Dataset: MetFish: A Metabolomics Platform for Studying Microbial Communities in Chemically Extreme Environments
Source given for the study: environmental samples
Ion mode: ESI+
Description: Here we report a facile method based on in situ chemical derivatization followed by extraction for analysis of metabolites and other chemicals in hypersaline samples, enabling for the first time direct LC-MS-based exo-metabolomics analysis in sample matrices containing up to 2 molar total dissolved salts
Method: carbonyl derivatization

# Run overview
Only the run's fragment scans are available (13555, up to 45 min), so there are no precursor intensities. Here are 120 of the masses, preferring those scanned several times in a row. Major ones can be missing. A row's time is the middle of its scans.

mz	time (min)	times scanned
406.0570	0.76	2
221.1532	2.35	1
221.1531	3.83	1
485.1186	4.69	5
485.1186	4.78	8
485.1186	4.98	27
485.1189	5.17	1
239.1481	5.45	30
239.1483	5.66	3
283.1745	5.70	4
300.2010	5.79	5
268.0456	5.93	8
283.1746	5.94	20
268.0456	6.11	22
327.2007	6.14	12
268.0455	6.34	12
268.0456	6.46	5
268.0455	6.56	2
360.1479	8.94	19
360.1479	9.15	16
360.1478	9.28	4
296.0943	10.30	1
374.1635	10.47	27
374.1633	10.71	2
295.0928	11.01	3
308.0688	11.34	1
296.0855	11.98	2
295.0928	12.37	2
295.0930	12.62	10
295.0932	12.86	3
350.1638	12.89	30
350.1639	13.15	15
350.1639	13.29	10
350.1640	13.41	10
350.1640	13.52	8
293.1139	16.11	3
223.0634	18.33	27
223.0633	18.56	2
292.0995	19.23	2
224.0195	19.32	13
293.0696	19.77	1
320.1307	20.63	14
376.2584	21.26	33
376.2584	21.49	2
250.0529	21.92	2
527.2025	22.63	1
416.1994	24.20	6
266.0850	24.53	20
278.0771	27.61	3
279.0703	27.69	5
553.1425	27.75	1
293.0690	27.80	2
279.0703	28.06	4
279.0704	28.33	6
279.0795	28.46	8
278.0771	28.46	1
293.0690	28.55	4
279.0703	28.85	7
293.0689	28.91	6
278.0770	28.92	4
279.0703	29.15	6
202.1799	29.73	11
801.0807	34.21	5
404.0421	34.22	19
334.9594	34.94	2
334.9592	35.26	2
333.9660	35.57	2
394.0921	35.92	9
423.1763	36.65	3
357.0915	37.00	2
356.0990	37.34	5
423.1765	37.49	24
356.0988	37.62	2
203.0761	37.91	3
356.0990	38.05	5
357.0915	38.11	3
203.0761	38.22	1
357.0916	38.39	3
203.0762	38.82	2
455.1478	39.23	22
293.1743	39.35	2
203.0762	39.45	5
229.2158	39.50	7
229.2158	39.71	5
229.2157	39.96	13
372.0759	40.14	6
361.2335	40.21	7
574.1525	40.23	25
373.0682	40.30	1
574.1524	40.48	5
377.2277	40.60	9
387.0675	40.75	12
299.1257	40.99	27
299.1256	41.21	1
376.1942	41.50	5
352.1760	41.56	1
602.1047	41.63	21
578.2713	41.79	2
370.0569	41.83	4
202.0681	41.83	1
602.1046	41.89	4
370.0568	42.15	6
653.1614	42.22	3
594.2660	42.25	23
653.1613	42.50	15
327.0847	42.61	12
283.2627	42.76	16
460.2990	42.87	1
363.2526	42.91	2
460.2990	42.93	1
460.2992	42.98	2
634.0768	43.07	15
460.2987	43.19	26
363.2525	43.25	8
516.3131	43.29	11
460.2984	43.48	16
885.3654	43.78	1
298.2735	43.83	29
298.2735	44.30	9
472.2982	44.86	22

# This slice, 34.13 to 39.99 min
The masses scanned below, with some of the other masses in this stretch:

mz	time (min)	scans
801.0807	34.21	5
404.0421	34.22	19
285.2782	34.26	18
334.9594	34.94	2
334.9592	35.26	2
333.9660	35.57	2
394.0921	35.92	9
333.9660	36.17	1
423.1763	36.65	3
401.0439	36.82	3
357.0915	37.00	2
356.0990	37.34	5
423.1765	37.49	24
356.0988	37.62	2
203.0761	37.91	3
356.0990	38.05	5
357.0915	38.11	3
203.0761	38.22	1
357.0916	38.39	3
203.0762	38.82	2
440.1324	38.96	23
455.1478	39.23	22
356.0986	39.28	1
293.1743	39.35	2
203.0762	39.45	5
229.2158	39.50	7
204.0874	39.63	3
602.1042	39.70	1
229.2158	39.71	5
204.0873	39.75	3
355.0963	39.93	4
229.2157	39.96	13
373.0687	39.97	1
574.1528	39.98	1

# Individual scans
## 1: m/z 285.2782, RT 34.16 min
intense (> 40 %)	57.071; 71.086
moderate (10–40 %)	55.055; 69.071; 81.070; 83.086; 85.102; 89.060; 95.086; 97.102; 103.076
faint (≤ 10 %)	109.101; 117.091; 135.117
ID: Composition C18H37O2+; not identified further. Estimated probability 1.00. Likely class: Fatty Acyls.
Assigned peaks:
- 55.055 C4H7+
- 57.071 C4H9+
- 69.071 C5H9+
- 71.086 C5H11+
- 81.070 C6H9+
- 83.086 C6H11+
- 85.102 C6H13+
- 95.086 C7H11+
- 97.102 C7H13+
- 103.076 C5H11O2+
- 109.101 C8H13+
- 117.091 C6H13O2+
- 135.117 C10H15+

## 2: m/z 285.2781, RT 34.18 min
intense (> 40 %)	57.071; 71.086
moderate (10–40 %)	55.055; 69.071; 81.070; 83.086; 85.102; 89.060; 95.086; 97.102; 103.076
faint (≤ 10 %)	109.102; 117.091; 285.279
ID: Composition C18H37O2+; not identified further. Estimated probability 1.00.
Assigned peaks:
- 55.055 C4H7+
- 57.071 C4H9+
- 69.071 C5H9+
- 71.086 C5H11+
- 81.070 C6H9+
- 83.086 C6H11+
- 85.102 C6H13+
- 95.086 C7H11+
- 97.102 C7H13+
- 103.076 C5H11O2+
- 109.102 C8H13+
- 117.091 C6H13O2+
- 285.279 C18H37O2+ (precursor)

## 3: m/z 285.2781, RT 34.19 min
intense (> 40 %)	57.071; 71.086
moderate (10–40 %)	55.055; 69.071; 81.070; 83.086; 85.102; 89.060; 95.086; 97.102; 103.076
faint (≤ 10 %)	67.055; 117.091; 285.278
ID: Composition C18H37O2+; not identified further. Estimated probability 1.00.
Assigned peaks:
- 55.055 C4H7+
- 57.071 C4H9+
- 67.055 C5H7+
- 69.071 C5H9+
- 71.086 C5H11+
- 81.070 C6H9+
- 83.086 C6H11+
- 85.102 C6H13+
- 95.086 C7H11+
- 97.102 C7H13+
- 103.076 C5H11O2+
- 117.091 C6H13O2+
- 285.278 C18H37O2+ (precursor)

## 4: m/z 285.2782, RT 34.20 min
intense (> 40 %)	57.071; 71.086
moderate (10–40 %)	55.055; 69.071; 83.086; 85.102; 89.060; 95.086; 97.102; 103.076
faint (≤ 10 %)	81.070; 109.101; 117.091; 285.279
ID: Composition C18H37O2+; not identified further. Estimated probability 1.00.
Assigned peaks:
- 55.055 C4H7+
- 57.071 C4H9+
- 69.071 C5H9+
- 71.086 C5H11+
- 81.070 C6H9+
- 83.086 C6H11+
- 85.102 C6H13+
- 95.086 C7H11+
- 97.102 C7H13+
- 103.076 C5H11O2+
- 109.101 C8H13+
- 117.091 C6H13O2+
- 285.279 C18H37O2+ (precursor)

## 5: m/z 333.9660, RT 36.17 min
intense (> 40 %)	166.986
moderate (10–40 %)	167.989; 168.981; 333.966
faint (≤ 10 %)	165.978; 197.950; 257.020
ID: Likely inorganic or metal-containing ion. Estimated probability 0.80.

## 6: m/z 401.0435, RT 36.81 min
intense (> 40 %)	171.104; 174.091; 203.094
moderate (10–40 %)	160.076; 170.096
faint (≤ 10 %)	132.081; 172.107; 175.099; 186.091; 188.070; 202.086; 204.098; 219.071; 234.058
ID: C19H17N2O2S3+; most likely C19H16N2O2S3 as [M+H]+. No structure assigned. Estimated probability 0.87.
Assigned peaks:
- 132.081 C9H10N+
- 160.076 C10H10NO+
- 170.096 C12H12N+
- 174.091 C11H12NO+
- 188.070 C11H10NO2+
- 202.086 C12H12NO2+

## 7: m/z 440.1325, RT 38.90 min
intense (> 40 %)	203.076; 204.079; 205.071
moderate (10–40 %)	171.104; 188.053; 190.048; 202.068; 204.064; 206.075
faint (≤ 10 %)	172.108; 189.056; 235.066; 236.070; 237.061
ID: Tentative formulas, best first: C15H26N3O10S+ 0.17; C18H22N3O10+ 0.08. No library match.

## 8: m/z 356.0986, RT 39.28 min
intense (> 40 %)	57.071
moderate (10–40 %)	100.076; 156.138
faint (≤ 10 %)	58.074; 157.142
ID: Low-mass fragments fit 57.071 C4H9+. Tentative formulas, best first: C15H18NO9+ 0.21. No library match.

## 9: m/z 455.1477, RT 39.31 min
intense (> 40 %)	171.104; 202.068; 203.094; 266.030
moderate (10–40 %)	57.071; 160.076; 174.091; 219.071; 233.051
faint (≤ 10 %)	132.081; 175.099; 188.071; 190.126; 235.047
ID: Ion formula probably C21H31N2O3S3+. Estimated probability 0.55.
Assigned peaks:
- 57.071 C4H9+
- 132.081 C9H10N+
- 160.076 C10H10NO+
- 174.091 C11H12NO+
- 188.071 C11H10NO2+
- 190.126 C9H20NOS+
- 202.068 C12H12NS+
- 203.094 C10H19S2+
- 235.047 C9H15O3S2+
- 266.030 C12H12NO2S2+

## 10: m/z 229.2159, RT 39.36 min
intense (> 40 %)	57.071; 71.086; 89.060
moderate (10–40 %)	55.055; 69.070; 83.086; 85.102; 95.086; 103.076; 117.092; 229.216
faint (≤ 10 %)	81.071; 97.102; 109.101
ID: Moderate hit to Myristic acid, CCCCCCCCCCCCCC(=O)O; C14H28O2 as [M+H]+. The formula is firmer than the structure. Alternative with the same formula: FA 14:0.
Assigned peaks:
- 55.055 C4H7+
- 57.071 C4H9+
- 69.070 C5H9+
- 71.086 C5H11+
- 81.071 C6H9+
- 83.086 C6H11+
- 85.102 C6H13+
- 95.086 C7H11+
- 97.102 C7H13+
- 103.076 C5H11O2+
- 229.216 C14H29O2+ (precursor)

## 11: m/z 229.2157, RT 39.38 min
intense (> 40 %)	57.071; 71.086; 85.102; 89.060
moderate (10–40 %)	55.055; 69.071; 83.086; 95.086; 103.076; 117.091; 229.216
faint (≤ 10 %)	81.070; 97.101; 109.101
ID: C14H28O2, [M+H]+: Myristic acid or an isomer (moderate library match). CCCCCCCCCCCCCC(=O)O Could also be FA 14:0.
Assigned peaks:
- 55.055 C4H7+
- 57.071 C4H9+
- 69.071 C5H9+
- 71.086 C5H11+
- 81.070 C6H9+
- 83.086 C6H11+
- 85.102 C6H13+
- 95.086 C7H11+
- 97.101 C7H13+
- 103.076 C5H11O2+
- 229.216 C14H29O2+ (precursor)

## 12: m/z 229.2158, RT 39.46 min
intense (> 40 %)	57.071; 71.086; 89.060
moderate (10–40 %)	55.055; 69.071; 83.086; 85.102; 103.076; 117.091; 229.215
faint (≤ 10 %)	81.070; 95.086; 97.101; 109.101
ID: Formula C14H28O2, ion [M+H]+. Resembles Myristic acid (CCCCCCCCCCCCCC(=O)O) but not peak for peak; possibly an isomer. In shorthand, FA 14:0. Ambiguous: FA 14:0 fits too.
Assigned peaks:
- 55.055 C4H7+
- 57.071 C4H9+
- 69.071 C5H9+
- 71.086 C5H11+
- 81.070 C6H9+
- 83.086 C6H11+
- 85.102 C6H13+
- 95.086 C7H11+
- 97.101 C7H13+
- 103.076 C5H11O2+
- 229.215 C14H29O2+ (precursor)

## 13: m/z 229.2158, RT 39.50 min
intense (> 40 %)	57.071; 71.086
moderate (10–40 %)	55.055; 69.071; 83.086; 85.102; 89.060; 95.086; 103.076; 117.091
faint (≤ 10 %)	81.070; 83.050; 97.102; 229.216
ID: Level 3: C14H28O2 | [M+H]+ | Myristic acid or isomer | CCCCCCCCCCCCCC(=O)O Could also be FA 14:0.
Assigned peaks:
- 55.055 C4H7+
- 57.071 C4H9+
- 69.071 C5H9+
- 71.086 C5H11+
- 81.070 C6H9+
- 83.086 C6H11+
- 85.102 C6H13+
- 95.086 C7H11+
- 97.102 C7H13+
- 103.076 C5H11O2+
- 229.216 C14H29O2+ (precursor)

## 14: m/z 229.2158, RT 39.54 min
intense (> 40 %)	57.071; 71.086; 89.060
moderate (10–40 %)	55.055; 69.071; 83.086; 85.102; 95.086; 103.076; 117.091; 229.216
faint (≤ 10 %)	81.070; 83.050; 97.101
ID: Tentative: Myristic acid (C14H28O2, [M+H]+), CCCCCCCCCCCCCC(=O)O, or a close isomer. Lipid shorthand: FA 14:0. Could also be FA 14:0.
Assigned peaks:
- 55.055 C4H7+
- 57.071 C4H9+
- 69.071 C5H9+
- 71.086 C5H11+
- 81.070 C6H9+
- 83.086 C6H11+
- 85.102 C6H13+
- 95.086 C7H11+
- 97.101 C7H13+
- 103.076 C5H11O2+
- 229.216 C14H29O2+ (precursor)

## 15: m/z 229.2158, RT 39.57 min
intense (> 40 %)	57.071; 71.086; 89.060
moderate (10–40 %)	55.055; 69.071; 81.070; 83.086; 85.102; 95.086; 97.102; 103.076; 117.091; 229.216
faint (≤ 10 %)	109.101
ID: Level 3: C14H28O2 | [M+H]+ | Myristic acid or isomer | C(CCCCC)CCCCCCCC(=O)O In shorthand, FA 14:0. Could also be FA 14:0.
Assigned peaks:
- 55.055 C4H7+
- 57.071 C4H9+
- 69.071 C5H9+
- 71.086 C5H11+
- 81.070 C6H9+
- 83.086 C6H11+
- 85.102 C6H13+
- 95.086 C7H11+
- 97.102 C7H13+
- 103.076 C5H11O2+
- 229.216 C14H29O2+ (precursor)

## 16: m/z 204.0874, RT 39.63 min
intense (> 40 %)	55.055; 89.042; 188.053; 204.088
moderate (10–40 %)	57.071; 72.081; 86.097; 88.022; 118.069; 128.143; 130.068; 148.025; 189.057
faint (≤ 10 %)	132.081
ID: Composition C9H18NS2+; not identified further. Estimated probability 0.94.
Assigned peaks:
- 55.055 C4H7+
- 57.071 C4H9+
- 72.081 C4H10N+
- 86.097 C5H12N+
- 88.022 C3H6NS+
- 89.042 C4H9S+
- 118.069 C5H12NS+ loss of C4H6S
- 128.143 C8H18N+ loss of CS2
- 130.068 C6H12NS+ loss of C3H6S
- 148.025 C5H10NS2+ loss of C4H8
- 204.088 C9H18NS2+ (precursor)

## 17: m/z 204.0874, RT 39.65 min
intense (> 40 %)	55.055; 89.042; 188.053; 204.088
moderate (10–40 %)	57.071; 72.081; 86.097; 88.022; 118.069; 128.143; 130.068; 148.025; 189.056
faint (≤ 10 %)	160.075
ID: Composition C9H18NS2+; not identified further. Estimated probability 0.94.
Assigned peaks:
- 55.055 C4H7+
- 57.071 C4H9+
- 72.081 C4H10N+
- 86.097 C5H12N+
- 88.022 C3H6NS+
- 89.042 C4H9S+
- 118.069 C5H12NS+ loss of C4H6S
- 128.143 C8H18N+ loss of CS2
- 130.068 C6H12NS+ loss of C3H6S
- 148.025 C5H10NS2+ loss of C4H8
- 204.088 C9H18NS2+ (precursor)

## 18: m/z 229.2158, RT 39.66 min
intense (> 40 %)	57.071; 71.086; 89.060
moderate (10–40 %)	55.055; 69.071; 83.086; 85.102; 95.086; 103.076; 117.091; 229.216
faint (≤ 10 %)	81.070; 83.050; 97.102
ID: Level 3: C14H28O2 | [M+H]+ | Myristic acid or isomer | CCCCCCCCCCCCCC(=O)O The spectrum does not separate it from FA 14:0.
Assigned peaks:
- 55.055 C4H7+
- 57.071 C4H9+
- 69.071 C5H9+
- 71.086 C5H11+
- 81.070 C6H9+
- 83.086 C6H11+
- 85.102 C6H13+
- 95.086 C7H11+
- 97.102 C7H13+
- 103.076 C5H11O2+
- 229.216 C14H29O2+ (precursor)

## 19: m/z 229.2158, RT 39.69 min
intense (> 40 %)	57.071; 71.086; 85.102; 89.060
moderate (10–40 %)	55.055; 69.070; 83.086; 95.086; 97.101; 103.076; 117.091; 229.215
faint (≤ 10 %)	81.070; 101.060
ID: C14H28O2, [M+H]+: Myristic acid or an isomer (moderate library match). CCCCCCCCCCCCCC(=O)O Shorthand FA 14:0. Ambiguous: FA 14:0 fits too.
Assigned peaks:
- 55.055 C4H7+
- 57.071 C4H9+
- 69.070 C5H9+
- 71.086 C5H11+
- 81.070 C6H9+
- 83.086 C6H11+
- 85.102 C6H13+
- 95.086 C7H11+
- 97.101 C7H13+
- 103.076 C5H11O2+
- 229.215 C14H29O2+ (precursor)

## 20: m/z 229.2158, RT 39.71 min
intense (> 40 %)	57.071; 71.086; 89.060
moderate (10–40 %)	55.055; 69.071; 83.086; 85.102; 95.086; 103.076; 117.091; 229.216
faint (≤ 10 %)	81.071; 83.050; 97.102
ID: Level 3: C14H28O2 | [M+H]+ | Myristic acid or isomer | CCCCCCCCCCCCCC(=O)O Could also be FA 14:0.
Assigned peaks:
- 55.055 C4H7+
- 57.071 C4H9+
- 69.071 C5H9+
- 71.086 C5H11+
- 81.071 C6H9+
- 83.086 C6H11+
- 85.102 C6H13+
- 95.086 C7H11+
- 97.102 C7H13+
- 103.076 C5H11O2+
- 229.216 C14H29O2+ (precursor)

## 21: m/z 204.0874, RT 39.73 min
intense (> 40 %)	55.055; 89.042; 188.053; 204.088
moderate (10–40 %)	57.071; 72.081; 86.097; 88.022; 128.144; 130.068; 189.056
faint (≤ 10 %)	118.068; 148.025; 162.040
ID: Composition C9H18NS2+; not identified further. Estimated probability 0.94.
Assigned peaks:
- 55.055 C4H7+
- 57.071 C4H9+
- 72.081 C4H10N+
- 86.097 C5H12N+
- 88.022 C3H6NS+
- 89.042 C4H9S+
- 118.068 C5H12NS+ loss of C4H6S
- 128.144 C8H18N+ loss of CS2
- 130.068 C6H12NS+ loss of C3H6S
- 148.025 C5H10NS2+ loss of C4H8
- 162.040 C6H12NS2+ loss of C3H6
- 204.088 C9H18NS2+ (precursor)

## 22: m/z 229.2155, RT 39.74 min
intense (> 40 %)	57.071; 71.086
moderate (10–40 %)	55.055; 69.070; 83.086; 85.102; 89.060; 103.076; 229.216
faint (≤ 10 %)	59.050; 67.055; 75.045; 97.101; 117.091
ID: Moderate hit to Myristic acid, CCCCCCCCCCCCCC(=O)O; C14H28O2 as [M+H]+. The formula is firmer than the structure. In shorthand, FA 14:0. Could also be FA 14:0.
Assigned peaks:
- 55.055 C4H7+
- 57.071 C4H9+
- 59.050 C3H7O+
- 69.070 C5H9+
- 71.086 C5H11+
- 83.086 C6H11+
- 85.102 C6H13+
- 97.101 C7H13+
- 103.076 C5H11O2+
- 229.216 C14H29O2+ (precursor)

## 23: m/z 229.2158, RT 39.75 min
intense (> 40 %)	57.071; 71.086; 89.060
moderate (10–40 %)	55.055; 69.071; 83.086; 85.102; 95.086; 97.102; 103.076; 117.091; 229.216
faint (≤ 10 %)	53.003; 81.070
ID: Level 3: C14H28O2 | [M+H]+ | Myristic acid or isomer | CCCCCCCCCCCCCC(=O)O Lipid shorthand: FA 14:0. Could also be FA 14:0.
Assigned peaks:
- 55.055 C4H7+
- 57.071 C4H9+
- 69.071 C5H9+
- 71.086 C5H11+
- 81.070 C6H9+
- 83.086 C6H11+
- 85.102 C6H13+
- 95.086 C7H11+
- 97.102 C7H13+
- 103.076 C5H11O2+
- 229.216 C14H29O2+ (precursor)

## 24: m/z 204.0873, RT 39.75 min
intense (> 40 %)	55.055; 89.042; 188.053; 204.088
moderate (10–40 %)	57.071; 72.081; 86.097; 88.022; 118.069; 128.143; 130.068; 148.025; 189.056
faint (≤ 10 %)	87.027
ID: Composition C9H18NS2+; not identified further. Estimated probability 0.94.
Assigned peaks:
- 55.055 C4H7+
- 57.071 C4H9+
- 72.081 C4H10N+
- 86.097 C5H12N+
- 87.027 C4H7S+
- 88.022 C3H6NS+
- 89.042 C4H9S+
- 118.069 C5H12NS+ loss of C4H6S
- 128.143 C8H18N+ loss of CS2
- 130.068 C6H12NS+ loss of C3H6S
- 148.025 C5H10NS2+ loss of C4H8
- 204.088 C9H18NS2+ (precursor)

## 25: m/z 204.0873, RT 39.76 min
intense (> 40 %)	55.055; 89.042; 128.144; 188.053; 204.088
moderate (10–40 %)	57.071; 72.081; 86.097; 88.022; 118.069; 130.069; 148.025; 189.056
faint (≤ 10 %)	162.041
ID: Composition C9H18NS2+; not identified further. Estimated probability 0.94.
Assigned peaks:
- 55.055 C4H7+
- 57.071 C4H9+
- 72.081 C4H10N+
- 86.097 C5H12N+
- 88.022 C3H6NS+
- 89.042 C4H9S+
- 118.069 C5H12NS+ loss of C4H6S
- 128.144 C8H18N+ loss of CS2
- 130.069 C6H12NS+ loss of C3H6S
- 148.025 C5H10NS2+ loss of C4H8
- 162.041 C6H12NS2+ loss of C3H6
- 204.088 C9H18NS2+ (precursor)

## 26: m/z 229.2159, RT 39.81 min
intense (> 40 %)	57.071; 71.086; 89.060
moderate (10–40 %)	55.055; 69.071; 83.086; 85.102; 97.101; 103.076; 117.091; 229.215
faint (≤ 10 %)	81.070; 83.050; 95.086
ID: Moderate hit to Myristic acid, CCCCCCCCCCCCCC(=O)O; C14H28O2 as [M+H]+. The formula is firmer than the structure. In shorthand, FA 14:0. The spectrum does not separate it from FA 14:0.
Assigned peaks:
- 55.055 C4H7+
- 57.071 C4H9+
- 69.071 C5H9+
- 71.086 C5H11+
- 81.070 C6H9+
- 83.086 C6H11+
- 85.102 C6H13+
- 95.086 C7H11+
- 97.101 C7H13+
- 103.076 C5H11O2+
- 229.215 C14H29O2+ (precursor)

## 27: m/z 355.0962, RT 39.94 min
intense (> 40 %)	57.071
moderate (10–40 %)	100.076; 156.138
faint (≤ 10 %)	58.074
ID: Low-mass fragments fit 57.071 C4H9+. Tentative formulas, best first: C15H19N2O6S+ 0.22. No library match.

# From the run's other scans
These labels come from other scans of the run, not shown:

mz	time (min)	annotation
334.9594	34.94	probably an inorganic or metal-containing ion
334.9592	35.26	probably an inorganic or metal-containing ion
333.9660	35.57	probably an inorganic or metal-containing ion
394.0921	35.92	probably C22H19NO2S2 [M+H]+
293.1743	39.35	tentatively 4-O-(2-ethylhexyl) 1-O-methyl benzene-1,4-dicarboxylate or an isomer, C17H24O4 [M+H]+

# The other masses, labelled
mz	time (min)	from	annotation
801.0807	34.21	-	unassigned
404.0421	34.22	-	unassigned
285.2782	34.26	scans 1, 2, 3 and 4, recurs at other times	C18H37O2+ (perhaps background, or a peak's tail)
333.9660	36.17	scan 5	probably an inorganic or metal-containing ion
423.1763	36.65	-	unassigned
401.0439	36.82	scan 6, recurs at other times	probably C19H16N2O2S3 [M+H]+ (perhaps background, or a peak's tail)
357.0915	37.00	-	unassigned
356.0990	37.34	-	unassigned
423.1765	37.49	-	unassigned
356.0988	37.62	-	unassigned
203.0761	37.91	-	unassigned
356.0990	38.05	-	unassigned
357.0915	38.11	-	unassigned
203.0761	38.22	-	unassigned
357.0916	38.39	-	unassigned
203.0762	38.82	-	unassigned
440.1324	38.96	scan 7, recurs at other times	unassigned (perhaps background, or a peak's tail)
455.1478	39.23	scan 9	tentatively C21H31N2O3S3+
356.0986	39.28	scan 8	unassigned
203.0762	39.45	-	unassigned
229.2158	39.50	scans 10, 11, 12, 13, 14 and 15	tentatively Myristic acid or an isomer, C14H28O2 [M+H]+
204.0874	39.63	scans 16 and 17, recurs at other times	C9H18NS2+ (perhaps background, or a peak's tail)
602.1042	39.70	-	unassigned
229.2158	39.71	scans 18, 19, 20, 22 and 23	tentatively Myristic acid or an isomer, C14H28O2 [M+H]+
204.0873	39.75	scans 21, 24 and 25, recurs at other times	C9H18NS2+ (perhaps background, or a peak's tail)
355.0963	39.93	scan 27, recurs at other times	unassigned (perhaps background, or a peak's tail)
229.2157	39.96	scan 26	tentatively Myristic acid or an isomer, C14H28O2 [M+H]+
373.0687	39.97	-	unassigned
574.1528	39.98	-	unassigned